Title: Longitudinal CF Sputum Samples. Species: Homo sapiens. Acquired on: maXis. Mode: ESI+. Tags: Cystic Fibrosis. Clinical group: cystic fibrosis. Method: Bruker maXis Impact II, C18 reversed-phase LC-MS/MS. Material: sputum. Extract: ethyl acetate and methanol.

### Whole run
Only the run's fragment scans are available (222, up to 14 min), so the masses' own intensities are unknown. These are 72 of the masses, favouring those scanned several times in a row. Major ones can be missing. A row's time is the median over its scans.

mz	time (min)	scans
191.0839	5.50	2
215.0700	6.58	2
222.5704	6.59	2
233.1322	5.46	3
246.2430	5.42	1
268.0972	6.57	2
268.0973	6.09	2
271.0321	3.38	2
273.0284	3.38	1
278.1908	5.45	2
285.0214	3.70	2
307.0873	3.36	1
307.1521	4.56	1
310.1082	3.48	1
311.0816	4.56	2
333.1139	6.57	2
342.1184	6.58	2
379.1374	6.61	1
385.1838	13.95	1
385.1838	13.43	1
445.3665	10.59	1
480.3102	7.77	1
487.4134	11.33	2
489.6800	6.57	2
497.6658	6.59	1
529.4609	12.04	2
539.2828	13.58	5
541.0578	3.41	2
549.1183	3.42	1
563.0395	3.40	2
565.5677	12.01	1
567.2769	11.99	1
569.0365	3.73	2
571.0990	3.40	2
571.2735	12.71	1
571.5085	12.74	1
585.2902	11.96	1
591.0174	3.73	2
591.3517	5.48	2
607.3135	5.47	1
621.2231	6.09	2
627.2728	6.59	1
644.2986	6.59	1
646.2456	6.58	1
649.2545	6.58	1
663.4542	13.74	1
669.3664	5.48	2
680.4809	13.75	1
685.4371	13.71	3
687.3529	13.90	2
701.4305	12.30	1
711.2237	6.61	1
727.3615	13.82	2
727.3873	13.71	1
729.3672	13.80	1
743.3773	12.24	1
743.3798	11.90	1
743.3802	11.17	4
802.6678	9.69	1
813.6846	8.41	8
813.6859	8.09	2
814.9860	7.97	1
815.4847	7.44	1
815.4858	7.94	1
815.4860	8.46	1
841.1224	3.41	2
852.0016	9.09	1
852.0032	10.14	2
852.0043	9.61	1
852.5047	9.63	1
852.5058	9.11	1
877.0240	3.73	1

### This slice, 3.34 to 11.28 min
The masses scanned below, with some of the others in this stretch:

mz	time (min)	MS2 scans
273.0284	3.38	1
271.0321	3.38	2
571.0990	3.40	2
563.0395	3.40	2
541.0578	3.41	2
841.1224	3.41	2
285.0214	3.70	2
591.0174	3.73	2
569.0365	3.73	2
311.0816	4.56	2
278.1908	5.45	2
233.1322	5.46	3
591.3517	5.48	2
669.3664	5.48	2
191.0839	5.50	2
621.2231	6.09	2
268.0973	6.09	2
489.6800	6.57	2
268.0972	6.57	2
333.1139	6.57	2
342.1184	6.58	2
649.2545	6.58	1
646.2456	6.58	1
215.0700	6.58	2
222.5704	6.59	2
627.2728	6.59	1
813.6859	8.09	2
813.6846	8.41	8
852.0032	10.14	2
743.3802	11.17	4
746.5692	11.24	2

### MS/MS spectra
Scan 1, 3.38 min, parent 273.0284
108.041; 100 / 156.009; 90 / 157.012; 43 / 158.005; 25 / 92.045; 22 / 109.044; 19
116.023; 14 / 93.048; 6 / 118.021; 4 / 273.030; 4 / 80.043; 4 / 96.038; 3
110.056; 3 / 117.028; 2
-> Ion formula probably C9H11N4O2S2+. The selected precursor is its M+2 isotope peak.

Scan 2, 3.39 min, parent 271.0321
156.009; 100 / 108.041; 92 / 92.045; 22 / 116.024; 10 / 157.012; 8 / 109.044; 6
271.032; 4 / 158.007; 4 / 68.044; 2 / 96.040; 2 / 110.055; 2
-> C9H10N4O2S2, seen as [M+H]+. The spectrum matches sulfamethizole, O=S(=O)(Nc1nnc(C)s1)c1ccc(N)cc1 (MSI level 2).

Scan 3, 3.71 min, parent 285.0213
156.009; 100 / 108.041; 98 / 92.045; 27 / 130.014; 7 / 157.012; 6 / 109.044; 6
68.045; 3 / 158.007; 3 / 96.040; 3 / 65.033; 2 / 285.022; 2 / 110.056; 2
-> [M+H]+ of Sulfachloropyridazine (C10H9ClN4O2S); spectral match. Nc1ccc(S(=O)(=O)Nc2ccc(Cl)nn2)cc1

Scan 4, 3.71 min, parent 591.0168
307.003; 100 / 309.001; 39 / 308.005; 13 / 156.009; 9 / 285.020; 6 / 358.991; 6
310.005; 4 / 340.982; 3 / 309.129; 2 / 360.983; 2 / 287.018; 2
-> Elutes with scan 3, and together they fit one molecule, C10H9ClN4O2S, as [M+H]+ there and [2M+Na]+ here. The ion is then C20H18Cl2N8NaO4S2+.

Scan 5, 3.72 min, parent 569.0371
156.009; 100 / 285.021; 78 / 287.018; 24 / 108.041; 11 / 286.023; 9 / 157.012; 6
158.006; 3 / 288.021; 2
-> Comes out with scan 3, and the two masses fit one molecule, C10H9ClN4O2S, as [M+H]+ there and [2M+H]+ here. So this ion is probably C20H19Cl2N8O4S2+.

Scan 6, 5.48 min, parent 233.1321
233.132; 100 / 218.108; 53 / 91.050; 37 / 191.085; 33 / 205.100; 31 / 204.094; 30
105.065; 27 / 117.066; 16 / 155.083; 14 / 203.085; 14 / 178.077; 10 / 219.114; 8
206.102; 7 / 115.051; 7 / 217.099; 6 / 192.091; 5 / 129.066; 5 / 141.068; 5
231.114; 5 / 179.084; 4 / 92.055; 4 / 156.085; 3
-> Ion formula C18H17+; adduct and structure open.
Peak formulas, by exact mass:
  141.068 C11H9+ (C7H8 lost)
  179.084 C14H11+ (C4H6 lost)
  191.085 C15H11+ (C3H6 lost)
  203.085 C16H11+ (C2H6 lost)
  205.100 C16H13+ (C2H4 lost)
  217.099 C17H13+ (CH4 lost)
  233.132 precursor
Ranked candidates:
  C=CC=C1c2ccccc2CCc2ccccc21 as [M+H]+ 0.11
  OCCC=C1c2ccccc2CCc2ccccc21 as [M+H-H2O]+ 0.03
  something else 0.86

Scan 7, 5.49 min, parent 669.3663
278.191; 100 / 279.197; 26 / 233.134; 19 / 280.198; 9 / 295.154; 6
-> Ion formula C42H50N2NaO4+; adduct and structure open.
Peak formulas, by exact mass:
  233.134 C18H17+
  278.191 C20H24N+
Ranked candidates for C21H25NO2 [2M+Na]+:
  CN(C)CCCC1(OC=O)c2ccccc2CCc2ccccc21 (in silico) 0.15
  something else 0.85

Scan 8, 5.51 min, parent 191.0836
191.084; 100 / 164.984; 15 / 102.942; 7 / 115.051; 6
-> Ion formula probably C15H11+. May be an in-source fragment.

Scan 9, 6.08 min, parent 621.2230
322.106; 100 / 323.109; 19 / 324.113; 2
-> Ion formula probably C34H34N2NaO8+.

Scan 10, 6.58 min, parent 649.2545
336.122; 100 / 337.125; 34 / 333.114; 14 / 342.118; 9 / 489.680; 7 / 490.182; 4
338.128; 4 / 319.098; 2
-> Ion formula C36H38N2NaO8+; adduct and structure open.
Peak formulas, by exact mass:
  342.118 C15H20NO8+

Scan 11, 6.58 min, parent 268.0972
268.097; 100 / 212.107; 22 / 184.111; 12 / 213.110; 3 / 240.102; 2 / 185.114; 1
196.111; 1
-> Ion formula C16H14NO3+; adduct and structure open. Likely class: Coumarins and derivatives.
Peak formulas, by exact mass:
  184.111 C13H14N+ (C3O3 lost)
  212.107 C14H14NO+ (C2O2 lost)
  240.102 C15H14NO2+ (CO lost)
  268.097 precursor

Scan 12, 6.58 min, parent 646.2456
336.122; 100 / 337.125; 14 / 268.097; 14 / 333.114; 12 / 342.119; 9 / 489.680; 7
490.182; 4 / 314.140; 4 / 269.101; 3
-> Candidate ion formulas, none certain: C32H40NO13+ 0.11.

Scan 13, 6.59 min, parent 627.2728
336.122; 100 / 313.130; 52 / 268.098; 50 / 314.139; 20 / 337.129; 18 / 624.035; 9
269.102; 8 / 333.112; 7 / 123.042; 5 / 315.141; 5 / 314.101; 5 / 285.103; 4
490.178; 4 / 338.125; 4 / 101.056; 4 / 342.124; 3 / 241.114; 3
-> Ion formula C36H39N2O8+; adduct and structure open.
Peak formulas, by exact mass:
  268.098 C16H14NO3+
  285.103 C19H13N2O+
  314.101 C17H16NO5+
  314.139 C18H20NO4+
  333.112 C21H17O4+
  336.122 C20H18NO4+
  337.129 C17H21O7+

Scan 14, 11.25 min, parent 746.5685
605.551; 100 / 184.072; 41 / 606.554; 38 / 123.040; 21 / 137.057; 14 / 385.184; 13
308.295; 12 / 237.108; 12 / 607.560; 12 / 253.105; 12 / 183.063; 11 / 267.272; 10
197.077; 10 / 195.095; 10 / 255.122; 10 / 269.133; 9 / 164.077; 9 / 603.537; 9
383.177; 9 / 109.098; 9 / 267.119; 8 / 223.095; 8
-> Ion formula C41H81NO8P+; adduct and structure open. Likely class: Glycerophospholipids.
Peak formulas, by exact mass:
  184.072 C5H15NO4P+
  223.095 C12H15O4+
  253.105 C13H17O5+
  255.122 C13H19O5+
  269.133 C21H17+
  308.295 C20H38NO+
  603.537 C39H71O4+
  605.551 C39H73O4+ (C2H8NO4P lost)

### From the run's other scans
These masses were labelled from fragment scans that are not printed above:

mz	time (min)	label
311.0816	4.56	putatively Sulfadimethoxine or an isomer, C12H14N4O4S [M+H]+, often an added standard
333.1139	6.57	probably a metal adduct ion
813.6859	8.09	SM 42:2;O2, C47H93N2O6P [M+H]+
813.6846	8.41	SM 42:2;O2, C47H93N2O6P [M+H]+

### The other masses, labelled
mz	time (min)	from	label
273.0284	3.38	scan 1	perhaps an isotope peak of C9H11N4O2S2+
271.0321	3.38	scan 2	putatively sulfamethizole, C9H10N4O2S2 [M+H]+, often an added standard
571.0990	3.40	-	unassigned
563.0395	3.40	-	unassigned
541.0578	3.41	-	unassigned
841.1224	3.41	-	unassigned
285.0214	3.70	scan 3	putatively Sulfachloropyridazine, C10H9ClN4O2S [M+H]+, often an added standard
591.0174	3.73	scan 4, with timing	probably [2M+Na]+ of the molecule that gives 285.0214 (putatively Sulfachloropyridazine), often an added standard
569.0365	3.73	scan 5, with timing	probably [2M+H]+ of the molecule that gives 285.0214 (putatively Sulfachloropyridazine), often an added standard
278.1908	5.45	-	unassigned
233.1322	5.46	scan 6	C18H17+
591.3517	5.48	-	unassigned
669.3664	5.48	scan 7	C42H50N2NaO4+
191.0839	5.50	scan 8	tentatively C15H11+
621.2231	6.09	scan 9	tentatively C34H34N2NaO8+
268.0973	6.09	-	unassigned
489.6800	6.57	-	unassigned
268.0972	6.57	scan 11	C16H14NO3+
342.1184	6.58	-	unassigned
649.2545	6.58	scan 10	C36H38N2NaO8+
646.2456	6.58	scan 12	unassigned
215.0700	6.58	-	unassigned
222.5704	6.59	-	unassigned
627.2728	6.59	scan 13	C36H39N2O8+
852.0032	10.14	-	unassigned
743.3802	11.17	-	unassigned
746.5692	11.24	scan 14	C41H81NO8P+

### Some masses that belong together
- At 3.70 min, 3 masses probably come from one molecule, putatively Sulfachloropyridazine (C10H9ClN4O2S), often an added standard: 285.0214 [M+H]+, 569.0365 [2M+H]+ and 591.0174 [2M+Na]+.